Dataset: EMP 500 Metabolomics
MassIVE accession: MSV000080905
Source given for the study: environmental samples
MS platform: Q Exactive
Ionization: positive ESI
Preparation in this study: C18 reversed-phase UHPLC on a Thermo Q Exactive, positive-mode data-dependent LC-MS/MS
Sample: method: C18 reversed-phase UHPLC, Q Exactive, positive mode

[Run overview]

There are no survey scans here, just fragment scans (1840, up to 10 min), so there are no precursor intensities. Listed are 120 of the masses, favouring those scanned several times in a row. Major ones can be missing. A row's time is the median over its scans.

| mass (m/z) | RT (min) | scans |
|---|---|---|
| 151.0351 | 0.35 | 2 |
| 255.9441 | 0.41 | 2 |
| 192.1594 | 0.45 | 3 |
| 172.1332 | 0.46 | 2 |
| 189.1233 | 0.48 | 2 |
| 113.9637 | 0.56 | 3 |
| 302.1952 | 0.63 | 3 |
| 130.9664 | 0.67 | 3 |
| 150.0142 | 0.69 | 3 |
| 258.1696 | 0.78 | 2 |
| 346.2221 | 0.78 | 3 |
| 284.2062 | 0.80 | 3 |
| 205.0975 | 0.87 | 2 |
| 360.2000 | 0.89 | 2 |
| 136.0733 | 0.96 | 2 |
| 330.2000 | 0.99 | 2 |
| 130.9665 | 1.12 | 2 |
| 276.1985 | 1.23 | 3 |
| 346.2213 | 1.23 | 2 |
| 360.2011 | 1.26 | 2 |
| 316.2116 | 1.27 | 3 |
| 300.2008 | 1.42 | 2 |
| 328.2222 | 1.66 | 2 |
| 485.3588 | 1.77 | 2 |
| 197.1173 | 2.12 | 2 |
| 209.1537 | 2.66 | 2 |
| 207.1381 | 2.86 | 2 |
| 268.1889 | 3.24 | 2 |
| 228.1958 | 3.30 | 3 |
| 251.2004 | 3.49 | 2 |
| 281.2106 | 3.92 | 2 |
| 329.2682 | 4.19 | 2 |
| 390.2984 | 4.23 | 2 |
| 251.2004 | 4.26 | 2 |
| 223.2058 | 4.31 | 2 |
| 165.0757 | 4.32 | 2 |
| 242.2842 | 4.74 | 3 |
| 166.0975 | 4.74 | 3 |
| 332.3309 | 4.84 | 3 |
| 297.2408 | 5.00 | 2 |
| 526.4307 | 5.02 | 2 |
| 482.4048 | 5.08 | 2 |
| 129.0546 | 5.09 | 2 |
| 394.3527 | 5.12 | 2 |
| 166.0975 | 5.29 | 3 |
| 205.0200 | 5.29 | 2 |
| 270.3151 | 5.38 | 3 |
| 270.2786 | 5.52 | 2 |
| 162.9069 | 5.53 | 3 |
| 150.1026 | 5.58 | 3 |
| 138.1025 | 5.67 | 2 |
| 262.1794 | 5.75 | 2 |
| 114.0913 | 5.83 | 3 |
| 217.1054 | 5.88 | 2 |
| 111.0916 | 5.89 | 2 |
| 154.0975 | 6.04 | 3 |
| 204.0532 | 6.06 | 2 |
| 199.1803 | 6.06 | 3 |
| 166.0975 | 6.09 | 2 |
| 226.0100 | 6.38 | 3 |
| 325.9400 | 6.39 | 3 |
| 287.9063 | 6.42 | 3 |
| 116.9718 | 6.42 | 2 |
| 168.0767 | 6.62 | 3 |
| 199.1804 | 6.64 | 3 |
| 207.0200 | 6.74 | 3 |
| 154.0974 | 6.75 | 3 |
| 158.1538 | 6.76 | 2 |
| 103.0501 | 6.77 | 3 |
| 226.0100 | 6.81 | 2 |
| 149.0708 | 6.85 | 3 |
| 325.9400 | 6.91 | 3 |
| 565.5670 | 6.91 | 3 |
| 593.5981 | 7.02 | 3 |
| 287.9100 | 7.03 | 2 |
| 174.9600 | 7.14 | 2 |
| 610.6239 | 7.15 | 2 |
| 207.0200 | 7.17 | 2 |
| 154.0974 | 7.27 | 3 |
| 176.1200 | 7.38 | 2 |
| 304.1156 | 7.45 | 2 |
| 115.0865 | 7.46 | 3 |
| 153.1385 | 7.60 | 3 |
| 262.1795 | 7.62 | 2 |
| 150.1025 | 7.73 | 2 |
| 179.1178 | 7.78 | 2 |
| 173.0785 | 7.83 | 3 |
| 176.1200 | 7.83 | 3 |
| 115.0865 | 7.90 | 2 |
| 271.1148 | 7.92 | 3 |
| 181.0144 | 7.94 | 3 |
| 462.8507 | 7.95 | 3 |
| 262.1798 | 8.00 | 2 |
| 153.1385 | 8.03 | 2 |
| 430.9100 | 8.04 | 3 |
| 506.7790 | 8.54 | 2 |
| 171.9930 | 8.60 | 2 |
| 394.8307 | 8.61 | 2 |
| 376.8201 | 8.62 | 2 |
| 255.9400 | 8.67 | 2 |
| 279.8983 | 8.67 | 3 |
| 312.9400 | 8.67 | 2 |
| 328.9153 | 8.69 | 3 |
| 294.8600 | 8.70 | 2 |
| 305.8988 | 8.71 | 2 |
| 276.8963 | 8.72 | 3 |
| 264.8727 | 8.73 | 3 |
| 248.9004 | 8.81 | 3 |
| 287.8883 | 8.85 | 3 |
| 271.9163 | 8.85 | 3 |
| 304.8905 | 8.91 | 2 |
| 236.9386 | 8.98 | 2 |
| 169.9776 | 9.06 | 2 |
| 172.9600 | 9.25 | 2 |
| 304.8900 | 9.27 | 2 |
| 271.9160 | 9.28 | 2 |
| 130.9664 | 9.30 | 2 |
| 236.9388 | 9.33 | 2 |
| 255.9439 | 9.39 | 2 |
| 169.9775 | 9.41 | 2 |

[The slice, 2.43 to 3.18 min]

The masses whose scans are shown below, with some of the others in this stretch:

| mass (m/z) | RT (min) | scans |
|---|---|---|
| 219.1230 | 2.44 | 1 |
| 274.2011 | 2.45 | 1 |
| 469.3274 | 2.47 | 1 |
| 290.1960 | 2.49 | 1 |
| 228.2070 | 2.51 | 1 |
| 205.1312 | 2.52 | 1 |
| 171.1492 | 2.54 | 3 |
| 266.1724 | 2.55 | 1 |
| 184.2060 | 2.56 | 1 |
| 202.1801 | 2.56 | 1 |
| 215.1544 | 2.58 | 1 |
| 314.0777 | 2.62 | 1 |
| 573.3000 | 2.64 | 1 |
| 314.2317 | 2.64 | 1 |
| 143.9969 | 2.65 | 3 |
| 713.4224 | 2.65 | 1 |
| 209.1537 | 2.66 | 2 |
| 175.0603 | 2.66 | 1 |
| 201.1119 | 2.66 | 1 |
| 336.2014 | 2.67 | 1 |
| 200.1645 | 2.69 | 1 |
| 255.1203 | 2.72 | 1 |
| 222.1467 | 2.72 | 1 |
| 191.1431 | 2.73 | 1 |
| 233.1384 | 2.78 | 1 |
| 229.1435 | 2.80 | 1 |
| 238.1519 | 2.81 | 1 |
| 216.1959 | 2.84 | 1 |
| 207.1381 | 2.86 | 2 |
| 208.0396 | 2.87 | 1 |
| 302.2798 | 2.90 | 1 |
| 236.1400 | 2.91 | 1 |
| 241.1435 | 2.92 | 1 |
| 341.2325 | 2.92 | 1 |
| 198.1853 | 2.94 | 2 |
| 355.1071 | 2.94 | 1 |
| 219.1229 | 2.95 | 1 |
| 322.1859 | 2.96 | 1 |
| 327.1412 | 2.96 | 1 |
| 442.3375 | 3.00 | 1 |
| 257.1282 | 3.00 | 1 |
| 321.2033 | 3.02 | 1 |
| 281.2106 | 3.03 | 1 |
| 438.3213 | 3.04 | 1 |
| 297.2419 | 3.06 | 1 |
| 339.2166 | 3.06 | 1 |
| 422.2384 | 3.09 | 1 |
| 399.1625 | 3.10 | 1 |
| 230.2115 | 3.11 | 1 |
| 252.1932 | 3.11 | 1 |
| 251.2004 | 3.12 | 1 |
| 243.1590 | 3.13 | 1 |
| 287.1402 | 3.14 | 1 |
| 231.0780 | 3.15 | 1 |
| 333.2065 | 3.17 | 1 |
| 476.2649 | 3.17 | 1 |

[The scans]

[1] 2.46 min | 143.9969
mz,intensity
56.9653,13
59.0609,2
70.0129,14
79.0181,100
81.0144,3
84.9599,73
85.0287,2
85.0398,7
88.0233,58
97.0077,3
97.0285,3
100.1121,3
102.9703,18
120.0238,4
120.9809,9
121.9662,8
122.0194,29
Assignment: Small ions: 79.0181 C5H3O+. No formula scored well. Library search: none.

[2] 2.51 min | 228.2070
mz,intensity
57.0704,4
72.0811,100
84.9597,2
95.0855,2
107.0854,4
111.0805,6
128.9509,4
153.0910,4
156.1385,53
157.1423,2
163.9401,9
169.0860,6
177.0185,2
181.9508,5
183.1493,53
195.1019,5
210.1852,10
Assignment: Best ion formula, uncertain: C12H26N3O+.
Peak assignments: 183.1493 C10H19N2O+ loss of C2H7N; 156.1385 C9H18NO+ loss of C3H8N2; 111.0805 C7H11O+; 107.0854 C8H11+; 72.0811 C4H10N+; 57.0704 C4H9+

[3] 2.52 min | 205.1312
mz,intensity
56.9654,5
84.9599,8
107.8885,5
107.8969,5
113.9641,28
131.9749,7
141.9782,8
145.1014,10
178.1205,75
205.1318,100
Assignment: Best ion formula, uncertain: C10H18N2NaO+.
Peak assignments: 205.1318 C10H18N2NaO+ (precursor); 178.1205 C9H17NNaO+ loss of HCN

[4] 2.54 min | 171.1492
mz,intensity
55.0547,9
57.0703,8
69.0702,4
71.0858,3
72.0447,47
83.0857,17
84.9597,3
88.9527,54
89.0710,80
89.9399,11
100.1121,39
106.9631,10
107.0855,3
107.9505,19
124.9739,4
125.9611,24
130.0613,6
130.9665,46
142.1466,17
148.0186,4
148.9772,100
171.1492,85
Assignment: Likely formula C9H18N2O ([M+H]+, ion C9H19N2O+).

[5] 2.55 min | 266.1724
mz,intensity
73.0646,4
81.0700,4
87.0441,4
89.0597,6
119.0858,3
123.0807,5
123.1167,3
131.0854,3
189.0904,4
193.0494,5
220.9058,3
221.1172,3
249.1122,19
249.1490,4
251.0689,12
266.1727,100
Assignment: The ion is C13H25NNaO3+. This ion alone may not settle the call.

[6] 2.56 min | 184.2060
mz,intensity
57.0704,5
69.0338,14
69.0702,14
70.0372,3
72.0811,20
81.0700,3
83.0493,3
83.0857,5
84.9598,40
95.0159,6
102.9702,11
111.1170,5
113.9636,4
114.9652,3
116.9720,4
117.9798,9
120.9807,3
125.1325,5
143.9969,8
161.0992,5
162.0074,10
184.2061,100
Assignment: Likely formula C12H25N ([M+H]+, ion C12H26N+).

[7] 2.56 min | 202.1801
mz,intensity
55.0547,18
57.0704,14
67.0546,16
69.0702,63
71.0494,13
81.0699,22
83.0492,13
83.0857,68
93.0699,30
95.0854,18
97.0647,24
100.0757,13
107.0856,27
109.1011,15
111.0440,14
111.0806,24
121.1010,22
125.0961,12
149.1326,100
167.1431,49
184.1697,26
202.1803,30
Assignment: The ion is C11H24NO2+.
Peak assignments: 202.1803 C11H24NO2+ (precursor); 184.1697 C11H22NO+ loss of H2O; 167.1431 C11H19O+ loss of H2O + NH3; 149.1326 C11H17+ loss of 2 H2O + NH3; 125.0961 C8H13O+; 121.1010 C9H13+; 111.0806 C7H11O+; 109.1011 C8H13+; 107.0856 C8H11+; 100.0757 C5H10NO+; 97.0647 C6H9O+; 95.0854 C7H11+; 93.0699 C7H9+; 83.0857 C6H11+; 83.0492 C5H7O+; 81.0699 C6H9+; 71.0494 C4H7O+; 69.0702 C5H9+; 67.0546 C5H7+; 57.0704 C4H9+; 55.0547 C4H7+

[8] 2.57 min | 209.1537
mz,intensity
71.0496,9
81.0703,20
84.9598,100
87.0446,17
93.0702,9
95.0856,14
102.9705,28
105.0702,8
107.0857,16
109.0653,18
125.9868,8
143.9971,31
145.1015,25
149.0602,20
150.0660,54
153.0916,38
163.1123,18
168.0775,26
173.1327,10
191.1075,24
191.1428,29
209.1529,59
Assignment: Likely formula C13H20O2 ([M+H]+, ion C13H21O2+).

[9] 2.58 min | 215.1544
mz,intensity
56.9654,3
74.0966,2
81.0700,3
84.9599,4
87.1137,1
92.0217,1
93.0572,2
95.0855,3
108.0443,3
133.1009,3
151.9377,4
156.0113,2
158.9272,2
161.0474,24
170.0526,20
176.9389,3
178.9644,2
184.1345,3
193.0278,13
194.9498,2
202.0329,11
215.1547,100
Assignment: Small ions: 133.1009 C10H13+, 95.0855 C7H11+, 81.0700 C6H9+. No formula scored well. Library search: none.

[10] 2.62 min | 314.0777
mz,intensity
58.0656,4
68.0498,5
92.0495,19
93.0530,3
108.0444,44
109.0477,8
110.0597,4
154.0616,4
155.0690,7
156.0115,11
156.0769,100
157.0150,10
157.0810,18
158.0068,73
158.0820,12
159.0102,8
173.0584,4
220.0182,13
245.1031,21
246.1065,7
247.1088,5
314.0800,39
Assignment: Small ions: 156.0769 C6H10N3O2+, 108.0444 C6H6NO+, 92.0495 C6H6N+. No formula scored well. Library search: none.

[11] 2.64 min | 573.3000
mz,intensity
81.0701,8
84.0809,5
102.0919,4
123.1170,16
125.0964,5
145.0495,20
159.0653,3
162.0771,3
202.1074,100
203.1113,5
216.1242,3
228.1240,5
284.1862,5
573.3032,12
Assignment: Small ions: 123.1170 C9H15+, 84.0809 C5H10N+, 81.0701 C6H9+. No formula scored well. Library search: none.

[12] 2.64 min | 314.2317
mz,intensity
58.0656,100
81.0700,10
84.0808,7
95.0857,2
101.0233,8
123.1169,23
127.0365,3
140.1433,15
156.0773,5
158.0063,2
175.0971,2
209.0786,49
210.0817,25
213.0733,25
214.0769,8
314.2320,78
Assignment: The ion is C17H32NO4+. This scan alone may not settle the call.
Peak assignments: 314.2320 C17H32NO4+ (precursor); 140.1433 C9H18N+; 123.1169 C9H15+; 101.0233 C4H5O3+; 84.0808 C5H10N+; 81.0700 C6H9+; 58.0656 C3H8N+

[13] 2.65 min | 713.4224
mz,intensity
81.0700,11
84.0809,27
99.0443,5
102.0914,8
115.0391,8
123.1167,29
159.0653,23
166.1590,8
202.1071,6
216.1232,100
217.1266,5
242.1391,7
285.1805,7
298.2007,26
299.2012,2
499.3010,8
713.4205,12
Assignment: Best ion formula, uncertain: C36H61N2O12+.
Peak assignments: 713.4205 C36H61N2O12+ (precursor); 499.3010 C25H43N2O8+; 298.2007 C16H28NO4+; 285.1805 C14H25N2O4+; 242.1391 C12H20NO4+; 216.1232 C10H18NO4+; 202.1071 C9H16NO4+; 166.1590 C11H20N+; 159.0653 C7H11O4+; 123.1167 C9H15+; 115.0391 C5H7O3+; 102.0914 C5H12NO+; 99.0443 C5H7O2+; 84.0809 C5H10N+; 81.0700 C6H9+

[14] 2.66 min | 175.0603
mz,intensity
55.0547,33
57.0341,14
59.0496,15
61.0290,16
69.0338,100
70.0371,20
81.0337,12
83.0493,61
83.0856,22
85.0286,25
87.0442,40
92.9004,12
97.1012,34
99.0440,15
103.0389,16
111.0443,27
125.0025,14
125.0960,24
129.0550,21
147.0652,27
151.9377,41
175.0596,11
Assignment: Likely formula C7H10O5 ([M+H]+, ion C7H11O5+).
Peak assignments: 175.0596 C7H11O5+ (precursor); 147.0652 C6H11O4+ loss of CO; 129.0550 C6H9O3+ loss of CH2O2; 111.0443 C6H7O2+ loss of CH2O2 + H2O; 103.0389 C4H7O3+ loss of C3H4O2; 99.0440 C5H7O2+ loss of C2H4O3; 87.0442 C4H7O2+ loss of C3H4O3; 85.0286 C4H5O2+ loss of C3H6O3; 83.0493 C5H7O+ loss of C2H4O4; 81.0337 C5H5O+ loss of C2H6O4; 69.0338 C4H5O+; 61.0290 C2H5O2+; 59.0496 C3H7O+; 57.0341 C3H5O+; 55.0547 C4H7+
Structure candidates, most likely first: O=COC1COC2C(O)COC12 as [M+H]+ 0.41; [2-(3,4-dihydroxyoxolan-2-yl)-2-hydroxyethyl] formate, O=COCC(O)C1OCC(O)C1O as [M+H-H2O]+ 0.06; 3,5,10,11-tetraoxatricyclo[6.2.1.02,6]undecan-7-ol, OC1C2COC(O2)C2OCOC12 as [M+H]+ 0.06; none of these 0.47

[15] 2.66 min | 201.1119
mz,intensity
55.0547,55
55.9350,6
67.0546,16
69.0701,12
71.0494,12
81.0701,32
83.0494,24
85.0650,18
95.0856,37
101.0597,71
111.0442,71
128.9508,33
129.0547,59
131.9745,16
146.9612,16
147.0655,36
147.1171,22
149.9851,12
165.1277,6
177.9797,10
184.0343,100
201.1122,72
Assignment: The ion is C10H17O4+.
Peak assignments: 201.1122 C10H17O4+ (precursor); 147.0655 C6H11O4+ loss of C4H6; 129.0547 C6H9O3+ loss of C4H8O; 111.0442 C6H7O2+ loss of C4H10O2; 101.0597 C5H9O2+; 95.0856 C7H11+; 85.0650 C5H9O+; 83.0494 C5H7O+; 81.0701 C6H9+; 71.0494 C4H7O+; 69.0701 C5H9+; 67.0546 C5H7+; 55.0547 C4H7+

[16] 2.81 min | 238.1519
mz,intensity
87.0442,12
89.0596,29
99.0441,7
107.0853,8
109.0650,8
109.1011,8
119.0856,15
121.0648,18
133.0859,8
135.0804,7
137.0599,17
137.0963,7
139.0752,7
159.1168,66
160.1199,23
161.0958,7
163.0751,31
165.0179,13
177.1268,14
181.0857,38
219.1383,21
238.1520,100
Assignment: Likely formula C14H20O3 ([M+H]+, ion C14H21O3+). What was isolated is the M+1 isotope of that ion.

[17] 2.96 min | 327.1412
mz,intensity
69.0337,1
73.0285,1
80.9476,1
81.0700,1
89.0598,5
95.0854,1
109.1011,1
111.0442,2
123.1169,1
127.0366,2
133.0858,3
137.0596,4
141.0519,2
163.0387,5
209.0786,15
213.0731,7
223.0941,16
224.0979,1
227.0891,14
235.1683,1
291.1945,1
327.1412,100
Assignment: Likely formula C14H24O7 ([M+Na]+, ion C14H24NaO7+).
Peak assignments: 327.1412 C14H24NaO7+ (precursor); 227.0891 C9H16NaO5+; 223.0941 C10H16NaO4+; 213.0731 C8H14NaO5+; 209.0786 C9H14NaO4+; 163.0387 C9H7O3+; 141.0519 C5H10NaO3+; 137.0596 C8H9O2+; 133.0858 C6H13O3+; 127.0366 C4H8NaO3+; 123.1169 C9H15+; 111.0442 C6H7O2+; 109.1011 C8H13+; 95.0854 C7H11+; 89.0598 C4H9O2+; 81.0700 C6H9+; 73.0285 C3H5O2+; 69.0337 C4H5O+
Structure candidates for C14H24O7 [M+Na]+, most likely first: CCOC(=O)CC(C)OC(=O)CC(C)OC(=O)CC(C)O 0.22; 6-[4-(4-hydroxybutanoyloxy)butanoyloxy]hexanoic acid, O=C(O)CCCCCOC(=O)CCCOC(=O)CCCO 0.03; none of these 0.75

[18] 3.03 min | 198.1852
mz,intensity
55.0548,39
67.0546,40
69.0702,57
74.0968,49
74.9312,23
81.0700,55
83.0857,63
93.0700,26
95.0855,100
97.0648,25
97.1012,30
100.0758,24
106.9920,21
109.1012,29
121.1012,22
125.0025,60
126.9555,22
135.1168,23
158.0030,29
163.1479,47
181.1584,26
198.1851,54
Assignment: The ion is C12H24NO+.
Peak assignments: 198.1851 C12H24NO+ (precursor); 181.1584 C12H21O+ loss of NH3; 163.1479 C12H19+ loss of H2O + NH3; 135.1168 C10H15+; 121.1012 C9H13+; 109.1012 C8H13+ loss of C4H11NO; 97.1012 C7H13+; 97.0648 C6H9O+; 95.0855 C7H11+; 93.0700 C7H9+; 83.0857 C6H11+; 81.0700 C6H9+; 69.0702 C5H9+; 67.0546 C5H7+; 55.0548 C4H7+

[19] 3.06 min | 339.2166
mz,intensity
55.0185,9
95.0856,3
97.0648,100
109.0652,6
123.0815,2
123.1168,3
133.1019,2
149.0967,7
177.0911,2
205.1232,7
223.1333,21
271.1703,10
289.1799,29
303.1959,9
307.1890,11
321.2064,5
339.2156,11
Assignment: The ion is C19H31O5+.
Peak assignments: 339.2156 C19H31O5+ (precursor); 321.2064 C19H29O4+ loss of H2O; 303.1959 C19H27O3+ loss of 2 H2O; 289.1799 C18H25O3+; 271.1703 C18H23O2+; 223.1333 C13H19O3+; 205.1232 C13H17O2+; 149.0967 C10H13O+; 109.0652 C7H9O+; 97.0648 C6H9O+; 55.0185 C3H3O+

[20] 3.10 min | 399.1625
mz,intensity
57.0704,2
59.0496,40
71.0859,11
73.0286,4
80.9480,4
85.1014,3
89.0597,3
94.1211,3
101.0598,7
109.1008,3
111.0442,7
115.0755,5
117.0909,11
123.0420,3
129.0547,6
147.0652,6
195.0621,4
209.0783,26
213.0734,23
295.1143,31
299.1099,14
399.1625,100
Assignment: Likely formula C17H28O9 ([M+Na]+, ion C17H28NaO9+).
Peak assignments: 399.1625 C17H28NaO9+ (precursor); 299.1099 C12H20NaO7+; 295.1143 C13H20NaO6+; 213.0734 C8H14NaO5+; 209.0783 C9H14NaO4+; 195.0621 C8H12NaO4+; 147.0652 C6H11O4+; 129.0547 C6H9O3+; 123.0420 C5H8NaO2+; 117.0909 C6H13O2+; 115.0755 C6H11O2+; 111.0442 C6H7O2+; 109.1008 C8H13+; 101.0598 C5H9O2+; 89.0597 C4H9O2+; 85.1014 C6H13+; 73.0286 C3H5O2+; 71.0859 C5H11+; 59.0496 C3H7O+; 57.0704 C4H9+
Structure candidates for C17H28O9 [M+Na]+, most likely first: COC(=O)CC(C)OC(=O)CC(C)OC(=O)CC(C)OC(=O)CC(C)O (in silico) 0.16; COC(C)CC(=O)OC(C)CC(=O)OC(C)CC(=O)OC(C)CC(=O)O (in silico) 0.03; none of these 0.81

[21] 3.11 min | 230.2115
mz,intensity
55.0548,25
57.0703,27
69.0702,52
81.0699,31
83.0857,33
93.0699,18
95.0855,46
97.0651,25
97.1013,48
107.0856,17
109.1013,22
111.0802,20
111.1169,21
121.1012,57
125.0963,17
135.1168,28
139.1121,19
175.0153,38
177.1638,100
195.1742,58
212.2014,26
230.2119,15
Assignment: The ion is C13H28NO2+.
Peak assignments: 230.2119 C13H28NO2+ (precursor); 212.2014 C13H26NO+ loss of H2O; 195.1742 C13H23O+ loss of H2O + NH3; 177.1638 C13H21+ loss of 2 H2O + NH3; 135.1168 C10H15+; 125.0963 C8H13O+; 121.1012 C9H13+; 111.1169 C8H15+; 111.0802 C7H11O+; 109.1013 C8H13+; 107.0856 C8H11+; 97.1013 C7H13+; 97.0651 C6H9O+; 95.0855 C7H11+; 93.0699 C7H9+; 83.0857 C6H11+; 81.0699 C6H9+; 69.0702 C5H9+; 57.0703 C4H9+; 55.0548 C4H7+

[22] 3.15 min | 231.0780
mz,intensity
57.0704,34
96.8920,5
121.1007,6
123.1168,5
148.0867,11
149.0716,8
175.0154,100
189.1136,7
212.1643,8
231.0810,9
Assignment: Likely formula C10H15O4P ([M+H]+, ion C10H16O4P+).
Peak assignments: 231.0810 C10H16O4P+ (precursor); 175.0154 C6H8O4P+ loss of C4H8; 123.1168 C9H15+; 121.1007 C9H13+; 57.0704 C4H9+
Structure candidates for C10H15O4P [M+H]+, most likely first: (4-tert-butylphenyl) dihydrogen phosphate, CC(C)(C)c1ccc(OP(=O)(O)O)cc1 0.10; none of these 0.90

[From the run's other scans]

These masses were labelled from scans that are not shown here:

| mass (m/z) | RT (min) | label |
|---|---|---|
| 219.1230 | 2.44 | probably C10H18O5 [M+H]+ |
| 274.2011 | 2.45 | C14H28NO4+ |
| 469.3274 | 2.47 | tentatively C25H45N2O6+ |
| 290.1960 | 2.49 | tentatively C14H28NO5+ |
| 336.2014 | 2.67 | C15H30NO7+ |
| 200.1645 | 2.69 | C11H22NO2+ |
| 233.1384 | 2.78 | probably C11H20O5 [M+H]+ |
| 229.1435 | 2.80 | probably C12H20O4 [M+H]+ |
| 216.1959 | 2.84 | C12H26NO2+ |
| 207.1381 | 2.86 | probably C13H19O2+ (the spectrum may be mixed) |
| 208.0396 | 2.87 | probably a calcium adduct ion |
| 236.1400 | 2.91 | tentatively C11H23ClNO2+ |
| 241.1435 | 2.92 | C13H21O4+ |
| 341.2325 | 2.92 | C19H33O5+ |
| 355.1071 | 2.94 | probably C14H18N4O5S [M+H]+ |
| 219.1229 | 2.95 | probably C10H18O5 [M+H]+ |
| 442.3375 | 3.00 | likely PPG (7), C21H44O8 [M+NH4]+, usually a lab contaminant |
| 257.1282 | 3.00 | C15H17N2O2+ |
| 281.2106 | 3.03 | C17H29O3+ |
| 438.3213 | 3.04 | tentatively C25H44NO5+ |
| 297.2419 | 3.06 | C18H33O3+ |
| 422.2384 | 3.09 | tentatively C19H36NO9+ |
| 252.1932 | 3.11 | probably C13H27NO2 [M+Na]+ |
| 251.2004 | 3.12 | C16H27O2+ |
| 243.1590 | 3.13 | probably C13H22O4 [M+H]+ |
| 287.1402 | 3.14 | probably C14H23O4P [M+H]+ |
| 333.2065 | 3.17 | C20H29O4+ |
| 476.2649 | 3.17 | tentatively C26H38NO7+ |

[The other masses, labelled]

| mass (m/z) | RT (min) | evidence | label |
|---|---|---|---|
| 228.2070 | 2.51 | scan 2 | tentatively C12H26N3O+ |
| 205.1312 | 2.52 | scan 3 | tentatively C10H18N2NaO+ |
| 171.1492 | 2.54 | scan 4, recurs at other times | probably C9H18N2O [M+H]+ (perhaps background, or a peak's tail) |
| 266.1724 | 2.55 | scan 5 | probably C13H25NNaO3+ |
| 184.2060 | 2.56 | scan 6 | probably C12H25N [M+H]+ |
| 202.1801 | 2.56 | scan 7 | C11H24NO2+ |
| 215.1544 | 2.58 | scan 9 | unlabelled |
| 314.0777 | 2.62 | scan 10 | unlabelled |
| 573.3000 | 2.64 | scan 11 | unlabelled |
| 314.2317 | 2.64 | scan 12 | probably C17H32NO4+ |
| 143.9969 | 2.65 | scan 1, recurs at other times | unlabelled (perhaps background, or a peak's tail) |
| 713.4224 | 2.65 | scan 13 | tentatively C36H61N2O12+ |
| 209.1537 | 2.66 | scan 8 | probably C13H20O2 [M+H]+ |
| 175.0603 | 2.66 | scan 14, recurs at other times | probably C7H10O5 [M+H]+ (perhaps background, or a peak's tail) |
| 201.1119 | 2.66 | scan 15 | C10H17O4+ |
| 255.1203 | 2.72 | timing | probably [M+Na]+ of the molecule that gives 233.1384 (C11H20O5) |
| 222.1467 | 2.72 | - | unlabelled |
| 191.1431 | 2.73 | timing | probably [M+H-H2O]+ of the molecule that gives 209.1537 (C13H20O2) |
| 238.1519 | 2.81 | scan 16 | perhaps an isotope peak of C14H21O3+ |
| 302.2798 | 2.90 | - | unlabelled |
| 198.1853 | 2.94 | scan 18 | C12H24NO+ |
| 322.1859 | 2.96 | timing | probably [M+NH4]+ of the molecule that gives 327.1412 (C14H24O7) |
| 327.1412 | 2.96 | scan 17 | probably C14H24O7 [M+Na]+ |
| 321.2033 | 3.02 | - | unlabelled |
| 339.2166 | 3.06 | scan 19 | C19H31O5+ |
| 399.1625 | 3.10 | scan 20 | probably C17H28O9 [M+Na]+ |
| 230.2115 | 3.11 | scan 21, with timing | probably [M+H]+ of the molecule that gives 252.1932 (C13H27NO2) |
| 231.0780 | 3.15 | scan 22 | probably C10H15O4P [M+H]+ |

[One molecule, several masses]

- At 2.66 min, 2 masses probably come from one molecule, C13H20O2: 209.1537 [M+H]+ and 191.1431 [M+H-H2O]+.
- At 2.78 min, 2 masses probably come from one molecule, C11H20O5: 233.1384 [M+H]+ and 255.1203 [M+Na]+.
- At 2.96 min, 2 masses probably come from one molecule, C14H24O7: 327.1412 [M+Na]+ and 322.1859 [M+NH4]+.
- At 3.11 min, 2 masses probably come from one molecule, C13H27NO2: 252.1932 [M+Na]+ and 230.2115 [M+H]+.